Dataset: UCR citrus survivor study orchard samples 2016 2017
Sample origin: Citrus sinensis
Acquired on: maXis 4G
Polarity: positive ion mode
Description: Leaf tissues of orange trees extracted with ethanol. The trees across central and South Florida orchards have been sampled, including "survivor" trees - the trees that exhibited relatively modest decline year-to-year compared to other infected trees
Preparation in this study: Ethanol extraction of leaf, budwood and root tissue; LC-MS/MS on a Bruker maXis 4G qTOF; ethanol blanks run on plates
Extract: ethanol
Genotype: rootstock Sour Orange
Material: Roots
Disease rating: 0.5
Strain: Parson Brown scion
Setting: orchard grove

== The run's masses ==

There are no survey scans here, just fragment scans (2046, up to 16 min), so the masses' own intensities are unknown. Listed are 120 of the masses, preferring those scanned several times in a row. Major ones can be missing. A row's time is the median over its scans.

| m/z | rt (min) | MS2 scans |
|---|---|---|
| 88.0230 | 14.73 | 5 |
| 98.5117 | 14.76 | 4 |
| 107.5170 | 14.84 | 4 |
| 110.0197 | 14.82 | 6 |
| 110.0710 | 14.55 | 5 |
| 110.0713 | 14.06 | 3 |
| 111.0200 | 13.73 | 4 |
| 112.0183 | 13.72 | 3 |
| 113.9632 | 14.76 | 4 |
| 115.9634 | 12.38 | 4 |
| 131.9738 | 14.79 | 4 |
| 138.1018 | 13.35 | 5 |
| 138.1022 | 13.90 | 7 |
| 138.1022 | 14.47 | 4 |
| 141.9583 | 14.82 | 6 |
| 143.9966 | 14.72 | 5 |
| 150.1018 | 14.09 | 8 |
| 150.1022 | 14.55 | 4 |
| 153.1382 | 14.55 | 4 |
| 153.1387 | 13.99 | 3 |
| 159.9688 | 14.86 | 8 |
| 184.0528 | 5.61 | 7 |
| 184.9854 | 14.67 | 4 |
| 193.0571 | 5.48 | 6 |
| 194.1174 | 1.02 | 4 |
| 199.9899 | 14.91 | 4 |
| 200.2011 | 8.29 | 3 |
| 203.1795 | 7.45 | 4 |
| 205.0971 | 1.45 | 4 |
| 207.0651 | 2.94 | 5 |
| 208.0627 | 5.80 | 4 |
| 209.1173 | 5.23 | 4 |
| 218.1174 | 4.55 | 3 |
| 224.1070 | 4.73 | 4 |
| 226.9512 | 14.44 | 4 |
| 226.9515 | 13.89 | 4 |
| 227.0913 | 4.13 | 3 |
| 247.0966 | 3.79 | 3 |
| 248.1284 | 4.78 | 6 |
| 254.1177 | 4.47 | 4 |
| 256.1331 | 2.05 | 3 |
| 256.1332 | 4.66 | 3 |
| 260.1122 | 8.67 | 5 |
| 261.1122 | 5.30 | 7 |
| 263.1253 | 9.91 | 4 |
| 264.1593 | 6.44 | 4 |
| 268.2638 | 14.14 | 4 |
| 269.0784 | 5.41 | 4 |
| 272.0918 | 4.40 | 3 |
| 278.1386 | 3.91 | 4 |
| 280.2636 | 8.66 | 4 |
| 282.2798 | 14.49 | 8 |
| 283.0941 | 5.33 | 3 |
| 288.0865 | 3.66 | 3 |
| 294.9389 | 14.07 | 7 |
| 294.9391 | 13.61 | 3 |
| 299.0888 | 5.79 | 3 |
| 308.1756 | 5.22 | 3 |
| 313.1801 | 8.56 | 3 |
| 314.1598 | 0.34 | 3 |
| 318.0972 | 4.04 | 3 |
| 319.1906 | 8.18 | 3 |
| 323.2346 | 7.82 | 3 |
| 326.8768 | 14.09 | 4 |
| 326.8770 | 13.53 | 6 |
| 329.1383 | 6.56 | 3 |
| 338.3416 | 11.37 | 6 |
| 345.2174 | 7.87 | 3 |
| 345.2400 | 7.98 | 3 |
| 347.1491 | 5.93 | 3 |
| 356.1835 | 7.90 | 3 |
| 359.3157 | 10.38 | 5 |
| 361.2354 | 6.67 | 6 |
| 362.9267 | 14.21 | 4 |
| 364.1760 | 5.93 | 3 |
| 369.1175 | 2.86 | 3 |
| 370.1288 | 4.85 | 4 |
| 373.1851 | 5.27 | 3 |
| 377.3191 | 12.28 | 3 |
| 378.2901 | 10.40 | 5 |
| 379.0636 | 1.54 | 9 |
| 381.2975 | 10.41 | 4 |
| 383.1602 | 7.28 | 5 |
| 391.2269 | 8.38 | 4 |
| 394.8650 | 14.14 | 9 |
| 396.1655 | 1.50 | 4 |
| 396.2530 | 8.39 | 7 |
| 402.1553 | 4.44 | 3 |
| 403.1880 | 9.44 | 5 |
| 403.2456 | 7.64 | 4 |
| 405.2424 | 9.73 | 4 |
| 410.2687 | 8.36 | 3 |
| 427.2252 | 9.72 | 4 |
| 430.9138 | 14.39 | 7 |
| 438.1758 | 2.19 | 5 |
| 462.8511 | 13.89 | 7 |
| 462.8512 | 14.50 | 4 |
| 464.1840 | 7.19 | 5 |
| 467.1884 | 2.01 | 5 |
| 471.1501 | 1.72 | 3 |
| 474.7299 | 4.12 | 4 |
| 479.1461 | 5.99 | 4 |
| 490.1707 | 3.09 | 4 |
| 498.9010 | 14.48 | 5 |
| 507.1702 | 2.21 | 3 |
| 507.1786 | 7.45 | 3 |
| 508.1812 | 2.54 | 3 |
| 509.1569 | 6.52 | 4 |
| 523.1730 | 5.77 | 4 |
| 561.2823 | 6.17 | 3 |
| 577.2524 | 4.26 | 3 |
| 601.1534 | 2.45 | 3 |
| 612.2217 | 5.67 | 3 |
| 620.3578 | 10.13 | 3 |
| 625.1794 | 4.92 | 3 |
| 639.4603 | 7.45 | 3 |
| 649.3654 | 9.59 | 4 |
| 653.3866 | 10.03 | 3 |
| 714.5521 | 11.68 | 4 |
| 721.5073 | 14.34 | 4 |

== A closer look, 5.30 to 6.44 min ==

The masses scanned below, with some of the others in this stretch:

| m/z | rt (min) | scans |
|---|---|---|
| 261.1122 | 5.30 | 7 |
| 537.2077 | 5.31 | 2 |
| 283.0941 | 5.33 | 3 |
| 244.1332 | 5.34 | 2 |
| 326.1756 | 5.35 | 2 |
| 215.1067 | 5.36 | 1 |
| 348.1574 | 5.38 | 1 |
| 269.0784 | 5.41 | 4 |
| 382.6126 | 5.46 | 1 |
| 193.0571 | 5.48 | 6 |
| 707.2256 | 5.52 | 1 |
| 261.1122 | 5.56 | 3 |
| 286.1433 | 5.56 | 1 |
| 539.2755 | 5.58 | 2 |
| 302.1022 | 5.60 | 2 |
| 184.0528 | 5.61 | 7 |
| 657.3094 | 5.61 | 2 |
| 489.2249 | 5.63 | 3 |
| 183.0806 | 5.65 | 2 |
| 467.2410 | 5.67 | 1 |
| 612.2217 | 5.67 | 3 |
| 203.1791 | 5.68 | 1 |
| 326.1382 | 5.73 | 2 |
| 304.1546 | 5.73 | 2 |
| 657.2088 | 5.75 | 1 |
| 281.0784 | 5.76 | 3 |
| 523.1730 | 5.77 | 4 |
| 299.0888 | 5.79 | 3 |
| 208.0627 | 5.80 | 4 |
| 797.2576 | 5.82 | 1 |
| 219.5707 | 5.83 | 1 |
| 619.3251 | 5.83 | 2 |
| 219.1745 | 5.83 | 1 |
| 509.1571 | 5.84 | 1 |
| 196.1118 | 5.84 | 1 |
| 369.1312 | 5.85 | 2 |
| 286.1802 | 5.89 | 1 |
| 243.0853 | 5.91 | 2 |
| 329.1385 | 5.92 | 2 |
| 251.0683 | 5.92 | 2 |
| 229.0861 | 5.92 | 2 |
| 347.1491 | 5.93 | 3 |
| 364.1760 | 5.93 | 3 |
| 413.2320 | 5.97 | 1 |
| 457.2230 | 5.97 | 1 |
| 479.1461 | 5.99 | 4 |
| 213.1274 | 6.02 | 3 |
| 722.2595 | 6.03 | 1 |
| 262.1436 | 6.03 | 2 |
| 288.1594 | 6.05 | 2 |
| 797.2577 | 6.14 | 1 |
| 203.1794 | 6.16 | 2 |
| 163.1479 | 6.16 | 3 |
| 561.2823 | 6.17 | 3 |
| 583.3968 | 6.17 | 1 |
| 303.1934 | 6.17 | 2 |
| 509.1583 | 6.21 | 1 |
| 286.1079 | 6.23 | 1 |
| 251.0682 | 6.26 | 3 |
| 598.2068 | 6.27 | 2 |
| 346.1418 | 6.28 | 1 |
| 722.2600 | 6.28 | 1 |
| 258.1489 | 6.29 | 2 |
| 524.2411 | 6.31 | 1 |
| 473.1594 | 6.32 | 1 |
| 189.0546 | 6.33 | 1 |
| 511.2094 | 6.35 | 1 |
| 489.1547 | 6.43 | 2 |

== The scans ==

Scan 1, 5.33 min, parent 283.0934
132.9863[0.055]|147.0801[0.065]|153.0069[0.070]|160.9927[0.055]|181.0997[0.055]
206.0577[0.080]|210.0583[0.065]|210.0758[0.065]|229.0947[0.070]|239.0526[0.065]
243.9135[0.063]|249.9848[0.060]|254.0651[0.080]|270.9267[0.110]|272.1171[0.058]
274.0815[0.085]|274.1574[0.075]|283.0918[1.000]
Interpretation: The ion is C15H16NaO4+. Another ion of the same compound would help confirm this.

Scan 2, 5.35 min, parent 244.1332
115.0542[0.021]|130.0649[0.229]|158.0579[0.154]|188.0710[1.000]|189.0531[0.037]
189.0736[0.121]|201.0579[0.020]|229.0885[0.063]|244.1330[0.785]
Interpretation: Likely formula C15H17NO2 ([M+H]+, ion C15H18NO2+). Estimated probability 0.85. Likely class: Quinolines and derivatives.
Ranked candidates for C15H17NO2 [M+H]+:
  0.46 Atanine, COc1c(CC=C(C)C)c(=O)[nH]c2ccccc12
  0.04 2-methoxy-3-(3-methylbut-2-enyl)-1H-quinolin-4-one, COc1[nH]c2ccccc2c(=O)c1CC=C(C)C
  0.50 other
Assigned peaks:
  m/z 244.1330 C15H18NO2+ precursor
  m/z 188.0710 C11H10NO2+
  m/z 130.0649 C9H8N+

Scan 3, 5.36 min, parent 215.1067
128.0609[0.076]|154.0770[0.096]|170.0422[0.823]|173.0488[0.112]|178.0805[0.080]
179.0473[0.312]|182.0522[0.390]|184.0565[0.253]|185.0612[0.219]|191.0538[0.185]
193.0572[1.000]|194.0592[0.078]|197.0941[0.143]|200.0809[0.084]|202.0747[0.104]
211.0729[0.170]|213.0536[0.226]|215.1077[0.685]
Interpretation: The ion is C14H15O2+. This scan alone may not settle the call. Much of the strong signal is not assigned to this ion.

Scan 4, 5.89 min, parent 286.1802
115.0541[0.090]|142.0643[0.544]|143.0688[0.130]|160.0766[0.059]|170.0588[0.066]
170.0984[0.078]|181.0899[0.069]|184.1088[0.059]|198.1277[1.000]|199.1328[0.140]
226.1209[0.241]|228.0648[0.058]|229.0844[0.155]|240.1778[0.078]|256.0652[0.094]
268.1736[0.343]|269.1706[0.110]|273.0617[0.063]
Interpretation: Likely formula C18H23NO2 ([M+H]+, ion C18H24NO2+). Estimated probability 0.94. Likely class: Indoles and derivatives.
Assigned peaks:
  m/z 226.1209 C15H16NO+
  m/z 198.1277 C14H16N+
  m/z 170.0588 C11H8NO+
  m/z 160.0766 C10H10NO+
  m/z 142.0643 C10H8N+
  m/z 115.0541 C9H7+

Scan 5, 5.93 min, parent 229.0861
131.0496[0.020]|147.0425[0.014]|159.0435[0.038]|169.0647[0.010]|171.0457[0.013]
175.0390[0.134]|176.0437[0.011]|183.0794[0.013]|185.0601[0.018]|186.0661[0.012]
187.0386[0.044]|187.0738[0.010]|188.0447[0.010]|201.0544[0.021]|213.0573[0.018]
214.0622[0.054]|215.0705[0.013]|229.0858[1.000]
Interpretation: The ion is C14H13O3+. Estimated probability 1.00.
Assigned peaks:
  m/z 229.0858 C14H13O3+ precursor
  m/z 215.0705 C13H11O3+
  m/z 201.0544 C12H9O3+
  m/z 187.0738 C12H11O2+
  m/z 187.0386 C11H7O3+
  m/z 185.0601 C12H9O2+
  m/z 183.0794 C13H11O+
  m/z 175.0390 C10H7O3+
  m/z 169.0647 C12H9O+
  m/z 159.0435 C10H7O2+
  m/z 147.0425 C9H7O2+
  m/z 131.0496 C9H7O+

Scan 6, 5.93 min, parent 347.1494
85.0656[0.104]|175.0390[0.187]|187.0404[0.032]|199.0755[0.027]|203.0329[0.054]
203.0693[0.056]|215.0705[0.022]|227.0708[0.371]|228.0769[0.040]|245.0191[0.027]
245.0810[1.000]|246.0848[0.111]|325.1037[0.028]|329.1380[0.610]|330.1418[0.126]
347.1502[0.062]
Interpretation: Likely formula C19H22O6 ([M+H]+, ion C19H23O6+). Estimated probability 1.00. Likely class: Coumarins and derivatives.
Ranked candidates for C19H22O6 [M+H]+:
  0.47 CC(C)CC(=O)OC1C(O)c2c(ccc3ccc(=O)oc23)OC1(C)C
  0.08 CCC(C)C(=O)OC1C(O)c2c(ccc3ccc(=O)oc23)OC1(C)C
  0.03 CC(C)CC(=O)OC1c2c(ccc3ccc(=O)oc23)OC(C)(C)C1O
  0.42 other
Assigned peaks:
  m/z 347.1502 C19H23O6+ precursor
  m/z 329.1380 C19H21O5+
  m/z 245.0810 C14H13O4+
  m/z 227.0708 C14H11O3+
  m/z 203.0693 C12H11O3+
  m/z 203.0329 C11H7O4+
  m/z 175.0390 C10H7O3+
  m/z 85.0656 C5H9O+

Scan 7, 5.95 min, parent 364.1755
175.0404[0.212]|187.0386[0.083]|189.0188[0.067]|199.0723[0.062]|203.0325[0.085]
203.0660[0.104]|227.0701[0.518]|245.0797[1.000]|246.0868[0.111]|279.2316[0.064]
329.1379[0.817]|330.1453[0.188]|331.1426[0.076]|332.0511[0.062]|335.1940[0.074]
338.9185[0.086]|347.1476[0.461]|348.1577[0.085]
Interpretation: Elutes with scan 6, and together they fit one molecule, C19H22O6, as [M+H]+ there and [M+NH4]+ here. So this ion is probably C19H26NO6+.
Assigned peaks:
  m/z 347.1476 C19H23O6+
  m/z 329.1379 C19H21O5+
  m/z 245.0797 C14H13O4+
  m/z 203.0325 C11H7O4+
  m/z 187.0386 C11H7O3+

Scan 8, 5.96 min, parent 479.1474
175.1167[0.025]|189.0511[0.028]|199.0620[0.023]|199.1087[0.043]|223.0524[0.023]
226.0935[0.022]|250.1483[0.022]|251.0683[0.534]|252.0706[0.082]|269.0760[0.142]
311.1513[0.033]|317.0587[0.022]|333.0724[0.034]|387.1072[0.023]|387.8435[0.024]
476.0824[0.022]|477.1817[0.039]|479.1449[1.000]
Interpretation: The ion is C28H24NaO6+. This scan alone may not settle the call. Estimated probability 0.97.
Assigned peaks:
  m/z 479.1449 C28H24NaO6+ precursor
  m/z 269.0760 C14H14NaO4+
  m/z 199.1087 C12H16NaO+
  m/z 189.0511 C9H10NaO3+

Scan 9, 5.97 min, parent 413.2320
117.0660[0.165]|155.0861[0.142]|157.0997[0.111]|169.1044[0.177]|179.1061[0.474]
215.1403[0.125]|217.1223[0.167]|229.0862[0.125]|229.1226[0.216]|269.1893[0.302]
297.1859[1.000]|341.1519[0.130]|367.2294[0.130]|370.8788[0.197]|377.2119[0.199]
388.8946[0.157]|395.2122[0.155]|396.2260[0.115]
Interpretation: The ion is C25H33O5+. Estimated probability 0.90.
Assigned peaks:
  m/z 377.2119 C25H29O3+
  m/z 367.2294 C24H31O3+
  m/z 297.1859 C20H25O2+
  m/z 269.1893 C19H25O+
  m/z 229.1226 C15H17O2+
  m/z 229.0862 C14H13O3+
  m/z 217.1223 C14H17O2+
  m/z 179.1061 C11H15O2+
  m/z 157.0997 C12H13+
  m/z 155.0861 C12H11+

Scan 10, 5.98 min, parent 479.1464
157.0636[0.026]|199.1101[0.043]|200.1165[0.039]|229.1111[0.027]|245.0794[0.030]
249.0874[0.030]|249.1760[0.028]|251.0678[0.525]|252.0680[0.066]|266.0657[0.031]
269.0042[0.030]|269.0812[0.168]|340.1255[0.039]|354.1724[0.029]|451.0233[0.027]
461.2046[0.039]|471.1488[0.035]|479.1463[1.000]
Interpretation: The ion is C28H24NaO6+. This scan alone may not settle the call. Estimated probability 0.97.
Assigned peaks:
  m/z 479.1463 C28H24NaO6+ precursor
  m/z 269.0812 C16H13O4+
  m/z 249.0874 C15H14NaO2+
  m/z 157.0636 C11H9O+

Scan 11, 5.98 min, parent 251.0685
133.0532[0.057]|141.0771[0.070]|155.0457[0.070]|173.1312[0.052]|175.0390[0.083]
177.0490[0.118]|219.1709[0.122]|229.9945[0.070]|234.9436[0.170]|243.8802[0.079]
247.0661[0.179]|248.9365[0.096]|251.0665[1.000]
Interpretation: The ion is C14H12NaO3+. Another ion of the same compound would help confirm this.

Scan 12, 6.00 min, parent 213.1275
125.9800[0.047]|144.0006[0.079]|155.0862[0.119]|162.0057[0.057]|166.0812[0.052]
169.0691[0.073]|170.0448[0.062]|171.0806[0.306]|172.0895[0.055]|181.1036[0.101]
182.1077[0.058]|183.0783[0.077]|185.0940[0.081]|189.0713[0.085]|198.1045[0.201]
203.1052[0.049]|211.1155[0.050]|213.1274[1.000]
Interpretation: Tentative composition C15H17O+.

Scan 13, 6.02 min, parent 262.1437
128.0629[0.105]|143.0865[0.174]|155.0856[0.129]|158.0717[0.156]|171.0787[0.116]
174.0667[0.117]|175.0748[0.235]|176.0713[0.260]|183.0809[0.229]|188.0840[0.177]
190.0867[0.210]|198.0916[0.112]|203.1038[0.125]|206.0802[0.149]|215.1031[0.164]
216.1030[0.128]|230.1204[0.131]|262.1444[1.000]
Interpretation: Tentative composition C15H20NO3+. This scan alone may not settle the call. Estimated probability 0.81.
Assigned peaks:
  m/z 262.1444 C15H20NO3+ precursor
  m/z 216.1030 C13H14NO2+
  m/z 206.0802 C11H12NO3+
  m/z 198.0916 C13H12NO+
  m/z 190.0867 C11H12NO2+
  m/z 183.0809 C13H11O+
  m/z 176.0713 C10H10NO2+
  m/z 175.0748 C11H11O2+
  m/z 171.0787 C12H11O+
  m/z 155.0856 C12H11+
  m/z 143.0865 C11H11+

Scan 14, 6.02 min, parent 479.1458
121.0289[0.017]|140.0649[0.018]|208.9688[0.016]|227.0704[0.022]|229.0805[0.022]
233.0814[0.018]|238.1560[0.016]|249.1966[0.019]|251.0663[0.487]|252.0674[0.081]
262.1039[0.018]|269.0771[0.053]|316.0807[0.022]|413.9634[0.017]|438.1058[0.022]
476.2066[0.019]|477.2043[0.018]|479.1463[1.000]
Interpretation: The ion is C28H24NaO6+. Estimated probability 0.92.
Assigned peaks:
  m/z 479.1463 C28H24NaO6+ precursor
  m/z 269.0771 C14H14NaO4+
  m/z 251.0663 C14H12NaO3+
  m/z 227.0704 C14H11O3+

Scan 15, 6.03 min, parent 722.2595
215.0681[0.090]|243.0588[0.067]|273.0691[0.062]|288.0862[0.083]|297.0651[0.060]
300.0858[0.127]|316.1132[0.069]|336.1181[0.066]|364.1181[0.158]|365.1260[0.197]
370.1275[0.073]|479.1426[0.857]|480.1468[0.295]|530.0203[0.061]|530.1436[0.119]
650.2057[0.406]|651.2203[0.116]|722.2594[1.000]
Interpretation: Ranked ion formulas (unconfirmed): C41H40NO11+ 0.12. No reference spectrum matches.

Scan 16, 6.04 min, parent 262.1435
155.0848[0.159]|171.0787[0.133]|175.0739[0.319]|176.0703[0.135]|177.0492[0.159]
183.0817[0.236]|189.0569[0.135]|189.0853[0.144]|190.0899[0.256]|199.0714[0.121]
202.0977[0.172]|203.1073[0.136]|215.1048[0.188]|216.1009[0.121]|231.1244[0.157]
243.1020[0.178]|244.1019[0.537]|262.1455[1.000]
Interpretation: Tentative composition C15H20NO3+.

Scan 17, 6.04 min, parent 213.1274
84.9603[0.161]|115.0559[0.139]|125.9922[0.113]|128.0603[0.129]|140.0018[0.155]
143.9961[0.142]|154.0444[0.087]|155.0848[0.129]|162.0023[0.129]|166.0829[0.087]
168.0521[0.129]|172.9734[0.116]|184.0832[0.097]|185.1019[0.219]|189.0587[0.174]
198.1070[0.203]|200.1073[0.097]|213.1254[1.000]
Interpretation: Tentative composition C15H17O+. This scan alone may not settle the call. Much of the strong signal is not assigned to this ion.

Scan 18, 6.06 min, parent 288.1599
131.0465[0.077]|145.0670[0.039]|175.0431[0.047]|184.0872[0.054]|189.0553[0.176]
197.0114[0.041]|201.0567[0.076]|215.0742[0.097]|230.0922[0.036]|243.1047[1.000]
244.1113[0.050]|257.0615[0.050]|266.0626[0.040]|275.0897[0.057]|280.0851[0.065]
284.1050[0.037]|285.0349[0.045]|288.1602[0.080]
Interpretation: The ion is C17H22NO3+. This scan alone may not settle the call. Much of the strong signal is not assigned to this ion.

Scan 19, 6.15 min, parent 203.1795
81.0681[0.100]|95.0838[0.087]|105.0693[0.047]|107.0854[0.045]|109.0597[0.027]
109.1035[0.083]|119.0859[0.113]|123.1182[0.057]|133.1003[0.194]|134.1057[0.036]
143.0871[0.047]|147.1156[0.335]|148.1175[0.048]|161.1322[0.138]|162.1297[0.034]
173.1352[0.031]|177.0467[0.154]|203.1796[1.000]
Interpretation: The ion is C15H23+. Estimated probability 1.00.
Assigned peaks:
  m/z 203.1796 C15H23+ precursor
  m/z 161.1322 C12H17+
  m/z 147.1156 C11H15+
  m/z 133.1003 C10H13+
  m/z 119.0859 C9H11+
  m/z 107.0854 C8H11+
  m/z 105.0693 C8H9+

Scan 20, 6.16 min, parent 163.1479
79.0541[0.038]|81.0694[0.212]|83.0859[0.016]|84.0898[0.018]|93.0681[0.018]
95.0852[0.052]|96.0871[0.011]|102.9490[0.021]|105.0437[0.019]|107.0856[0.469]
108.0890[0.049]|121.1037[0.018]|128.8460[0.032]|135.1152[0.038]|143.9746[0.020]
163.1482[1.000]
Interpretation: The ion is C12H19+. Estimated probability 1.00.
Assigned peaks:
  m/z 163.1482 C12H19+ precursor
  m/z 135.1152 C10H15+
  m/z 107.0856 C8H11+
  m/z 95.0852 C7H11+
  m/z 81.0694 C6H9+
  m/z 79.0541 C6H7+

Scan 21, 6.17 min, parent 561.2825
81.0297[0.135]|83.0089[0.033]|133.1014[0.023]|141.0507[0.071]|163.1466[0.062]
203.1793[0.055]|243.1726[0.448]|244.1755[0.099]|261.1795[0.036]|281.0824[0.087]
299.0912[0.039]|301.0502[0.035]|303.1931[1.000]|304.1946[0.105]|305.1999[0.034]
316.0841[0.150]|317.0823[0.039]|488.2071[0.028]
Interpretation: Tentative composition C32H42NaO7+. Estimated probability 0.53.
Assigned peaks:
  m/z 281.0824 C17H13O4+
  m/z 203.1793 C15H23+
  m/z 141.0507 C5H10NaO3+
  m/z 81.0297 C3H6NaO+

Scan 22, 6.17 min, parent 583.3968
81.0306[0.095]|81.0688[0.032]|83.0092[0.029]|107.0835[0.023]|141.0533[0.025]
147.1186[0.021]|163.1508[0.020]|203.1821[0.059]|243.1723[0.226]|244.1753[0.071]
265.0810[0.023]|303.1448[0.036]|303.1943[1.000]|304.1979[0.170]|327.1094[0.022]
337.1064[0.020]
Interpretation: The ion is C34H56NaO6+. Estimated probability 0.97.
Assigned peaks:
  m/z 81.0306 C3H6NaO+

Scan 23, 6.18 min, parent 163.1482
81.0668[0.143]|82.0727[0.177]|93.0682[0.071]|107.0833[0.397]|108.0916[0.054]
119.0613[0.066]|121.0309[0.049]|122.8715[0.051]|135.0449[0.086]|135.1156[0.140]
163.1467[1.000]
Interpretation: Tentative composition C12H19+.

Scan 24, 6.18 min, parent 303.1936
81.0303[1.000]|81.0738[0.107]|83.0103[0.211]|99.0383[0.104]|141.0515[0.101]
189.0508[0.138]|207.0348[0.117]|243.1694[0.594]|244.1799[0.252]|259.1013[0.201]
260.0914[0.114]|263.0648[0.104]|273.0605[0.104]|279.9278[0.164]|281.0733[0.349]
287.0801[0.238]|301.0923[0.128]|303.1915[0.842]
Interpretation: Likely formula C17H28O3 ([M+Na]+, ion C17H28NaO3+). This scan alone may not settle the call. Estimated probability 0.78.
Assigned peaks:
  m/z 303.1915 C17H28NaO3+ precursor
  m/z 243.1694 C15H24NaO+
  m/z 189.0508 C9H10NaO3+
  m/z 141.0515 C5H10NaO3+
  m/z 83.0103 C2H4NaO2+
  m/z 81.0303 C3H6NaO+

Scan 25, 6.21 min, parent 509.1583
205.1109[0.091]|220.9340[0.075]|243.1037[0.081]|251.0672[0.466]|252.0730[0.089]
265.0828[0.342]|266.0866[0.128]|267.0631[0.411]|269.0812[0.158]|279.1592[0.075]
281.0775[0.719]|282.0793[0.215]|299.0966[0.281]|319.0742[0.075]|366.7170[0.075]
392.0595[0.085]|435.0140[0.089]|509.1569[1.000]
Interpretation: Likely formula C29H26O7 ([M+Na]+, ion C29H26NaO7+). This scan alone may not settle the call. Estimated probability 0.86.
Assigned peaks:
  m/z 509.1569 C29H26NaO7+ precursor
  m/z 281.0775 C15H14NaO4+
  m/z 269.0812 C16H13O4+
  m/z 265.0828 C15H14NaO3+
  m/z 251.0672 C14H12NaO3+

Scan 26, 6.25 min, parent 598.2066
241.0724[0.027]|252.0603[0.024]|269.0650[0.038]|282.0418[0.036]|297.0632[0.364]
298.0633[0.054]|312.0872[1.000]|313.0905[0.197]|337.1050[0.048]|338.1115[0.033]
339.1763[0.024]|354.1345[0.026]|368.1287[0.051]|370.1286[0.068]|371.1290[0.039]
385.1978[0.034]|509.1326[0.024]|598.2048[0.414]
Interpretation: Ranked ion formulas (unconfirmed): C34H32NO9+ 0.25. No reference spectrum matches.

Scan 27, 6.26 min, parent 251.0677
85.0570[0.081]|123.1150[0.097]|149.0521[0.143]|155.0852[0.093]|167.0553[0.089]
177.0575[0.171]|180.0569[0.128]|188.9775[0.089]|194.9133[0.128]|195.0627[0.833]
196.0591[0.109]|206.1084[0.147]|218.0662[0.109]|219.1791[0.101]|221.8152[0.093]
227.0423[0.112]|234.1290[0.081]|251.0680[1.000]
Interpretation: The ion is C14H12NaO3+. Another ion of the same compound would help confirm this. Much of the strong signal is not assigned to this ion.

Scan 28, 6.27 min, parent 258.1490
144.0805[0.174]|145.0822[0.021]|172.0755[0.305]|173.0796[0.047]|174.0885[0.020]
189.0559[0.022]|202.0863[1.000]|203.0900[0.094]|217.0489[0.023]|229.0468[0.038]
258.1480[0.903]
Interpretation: Likely formula C16H19NO2 ([M+H]+, ion C16H20NO2+). Estimated probability 0.85. Likely class: Quinolines and derivatives.
Ranked candidates for C16H19NO2 [M+H]+:
  0.31 4-methoxy-1-methyl-3-(3-methylbut-2-enyl)quinolin-2-one, COc1c(CC=C(C)C)c(=O)n(C)c2ccccc12
  0.69 other
Assigned peaks:
  m/z 258.1480 C16H20NO2+ precursor
  m/z 202.0863 C12H12NO2+
  m/z 172.0755 C11H10NO+
  m/z 144.0805 C10H10N+

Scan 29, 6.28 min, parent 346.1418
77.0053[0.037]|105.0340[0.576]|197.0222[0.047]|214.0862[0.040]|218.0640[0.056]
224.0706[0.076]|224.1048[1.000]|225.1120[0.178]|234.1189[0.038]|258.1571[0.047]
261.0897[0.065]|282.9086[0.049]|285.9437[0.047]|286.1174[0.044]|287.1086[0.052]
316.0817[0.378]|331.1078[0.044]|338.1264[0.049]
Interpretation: Likely formula C22H19NO3 ([M+H]+, ion C22H20NO3+). This scan alone may not settle the call. Estimated probability 0.78.
Ranked candidates for C22H19NO3 [M+H]+:
  0.22 (2-benzamido-1-phenylethyl) benzoate, O=C(NCC(OC(=O)c1ccccc1)c1ccccc1)c1ccccc1
  0.78 other
Assigned peaks:
  m/z 287.1086 C20H15O2+
  m/z 261.0897 C18H13O2+
  m/z 224.1048 C15H14NO+
  m/z 224.0706 C14H10NO2+
  m/z 105.0340 C7H5O+

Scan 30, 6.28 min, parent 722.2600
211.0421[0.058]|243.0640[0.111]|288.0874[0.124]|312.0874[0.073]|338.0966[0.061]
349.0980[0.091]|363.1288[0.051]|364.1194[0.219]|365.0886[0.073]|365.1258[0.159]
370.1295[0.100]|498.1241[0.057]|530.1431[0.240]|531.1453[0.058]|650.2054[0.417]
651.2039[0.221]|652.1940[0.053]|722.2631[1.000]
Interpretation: Ranked ion formulas (unconfirmed): C41H40NO11+ 0.18. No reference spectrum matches.

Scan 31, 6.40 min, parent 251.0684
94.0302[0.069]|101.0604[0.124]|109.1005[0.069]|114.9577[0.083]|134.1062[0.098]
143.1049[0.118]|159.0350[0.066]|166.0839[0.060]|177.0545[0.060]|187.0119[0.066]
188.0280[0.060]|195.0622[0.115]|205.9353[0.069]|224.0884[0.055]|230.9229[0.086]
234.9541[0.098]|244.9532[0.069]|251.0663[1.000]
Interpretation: Tentative composition C14H12NaO3+. Another ion of the same compound would help confirm this.

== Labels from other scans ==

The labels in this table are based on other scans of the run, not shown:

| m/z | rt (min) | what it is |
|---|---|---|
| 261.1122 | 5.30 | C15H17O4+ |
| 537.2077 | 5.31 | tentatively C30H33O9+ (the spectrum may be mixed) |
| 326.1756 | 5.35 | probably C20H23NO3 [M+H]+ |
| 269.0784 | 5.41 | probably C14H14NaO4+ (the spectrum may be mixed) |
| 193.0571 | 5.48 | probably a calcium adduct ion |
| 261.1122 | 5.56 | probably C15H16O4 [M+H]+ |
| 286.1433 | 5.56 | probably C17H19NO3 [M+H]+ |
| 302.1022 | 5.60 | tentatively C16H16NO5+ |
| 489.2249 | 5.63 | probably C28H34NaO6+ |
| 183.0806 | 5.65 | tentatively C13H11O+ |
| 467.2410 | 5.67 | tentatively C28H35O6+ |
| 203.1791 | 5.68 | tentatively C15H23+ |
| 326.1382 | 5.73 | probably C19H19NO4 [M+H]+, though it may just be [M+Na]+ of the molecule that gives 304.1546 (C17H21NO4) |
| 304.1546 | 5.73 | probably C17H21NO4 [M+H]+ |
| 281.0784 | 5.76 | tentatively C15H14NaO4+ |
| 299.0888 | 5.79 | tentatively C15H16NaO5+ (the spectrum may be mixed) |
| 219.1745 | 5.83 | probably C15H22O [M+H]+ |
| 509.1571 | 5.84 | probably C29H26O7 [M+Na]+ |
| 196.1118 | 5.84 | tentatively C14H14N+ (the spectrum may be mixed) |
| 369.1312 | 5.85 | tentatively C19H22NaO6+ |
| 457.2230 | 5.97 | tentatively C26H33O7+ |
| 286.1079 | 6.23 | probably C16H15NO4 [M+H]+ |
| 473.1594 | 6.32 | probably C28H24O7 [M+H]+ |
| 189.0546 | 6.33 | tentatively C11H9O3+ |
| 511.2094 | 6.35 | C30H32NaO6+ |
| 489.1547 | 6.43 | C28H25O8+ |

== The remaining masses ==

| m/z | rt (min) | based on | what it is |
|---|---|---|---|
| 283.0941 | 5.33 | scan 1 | probably C15H16NaO4+ |
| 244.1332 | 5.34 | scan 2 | probably C15H17NO2 [M+H]+ |
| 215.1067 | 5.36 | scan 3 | probably C14H15O2+ (the spectrum may be mixed) |
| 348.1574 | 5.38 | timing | probably [M+Na]+ of the molecule that gives 326.1756 (C20H23NO3) |
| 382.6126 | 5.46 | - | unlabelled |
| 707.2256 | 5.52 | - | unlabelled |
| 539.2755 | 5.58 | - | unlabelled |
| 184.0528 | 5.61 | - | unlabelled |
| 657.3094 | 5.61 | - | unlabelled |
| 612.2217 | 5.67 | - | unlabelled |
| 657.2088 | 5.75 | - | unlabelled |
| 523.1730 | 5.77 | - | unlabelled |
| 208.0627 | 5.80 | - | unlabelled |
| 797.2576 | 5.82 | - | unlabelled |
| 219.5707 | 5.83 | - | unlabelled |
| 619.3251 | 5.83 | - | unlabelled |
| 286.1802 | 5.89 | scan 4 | probably C18H23NO2 [M+H]+ |
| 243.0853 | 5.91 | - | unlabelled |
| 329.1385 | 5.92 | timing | probably [M+H-H2O]+ of the molecule that gives 347.1491 (C19H22O6) |
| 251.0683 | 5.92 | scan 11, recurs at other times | probably C14H12NaO3+ (perhaps background, or a peak's tail) |
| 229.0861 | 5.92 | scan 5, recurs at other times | C14H13O3+ (perhaps background, or a peak's tail) |
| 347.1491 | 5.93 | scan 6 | probably C19H22O6 [M+H]+ |
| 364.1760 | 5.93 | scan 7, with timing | probably [M+NH4]+ of the molecule that gives 347.1491 (C19H22O6) |
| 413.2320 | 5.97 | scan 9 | C25H33O5+ |
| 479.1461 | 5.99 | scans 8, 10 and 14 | probably C28H24NaO6+ |
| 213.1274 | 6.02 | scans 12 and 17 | tentatively C15H17O+ |
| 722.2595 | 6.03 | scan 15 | unlabelled |
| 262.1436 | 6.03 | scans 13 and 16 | tentatively C15H20NO3+ |
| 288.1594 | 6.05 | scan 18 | probably C17H22NO3+ (the spectrum may be mixed) |
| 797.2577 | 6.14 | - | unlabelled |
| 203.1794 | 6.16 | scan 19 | C15H23+ |
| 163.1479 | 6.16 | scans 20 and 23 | C12H19+ |
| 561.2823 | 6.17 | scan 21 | tentatively C32H42NaO7+ |
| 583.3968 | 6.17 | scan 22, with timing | probably [2M+Na]+ of the molecule that gives 303.1934 (C17H28O3) |
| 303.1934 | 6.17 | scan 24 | probably C17H28O3 [M+Na]+ |
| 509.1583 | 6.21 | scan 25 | probably C29H26O7 [M+Na]+ |
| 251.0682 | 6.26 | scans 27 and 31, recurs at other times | probably C14H12NaO3+ (the spectrum may be mixed) (perhaps background, or a peak's tail) |
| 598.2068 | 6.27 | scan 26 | unlabelled |
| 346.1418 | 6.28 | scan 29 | probably C22H19NO3 [M+H]+ |
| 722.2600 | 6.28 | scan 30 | unlabelled |
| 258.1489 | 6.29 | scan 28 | probably C16H19NO2 [M+H]+ |
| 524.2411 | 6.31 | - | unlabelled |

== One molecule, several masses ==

- At 5.35 min, 2 masses probably come from one molecule, C20H23NO3: 326.1756 [M+H]+ and 348.1574 [M+Na]+.
- At 5.93 min, 3 masses probably come from one molecule, C19H22O6: 347.1491 [M+H]+, 364.1760 [M+NH4]+ and 329.1385 [M+H-H2O]+.
- At 6.17 min, 2 masses probably come from one molecule, C17H28O3: 303.1934 [M+Na]+ and 583.3968 [2M+Na]+.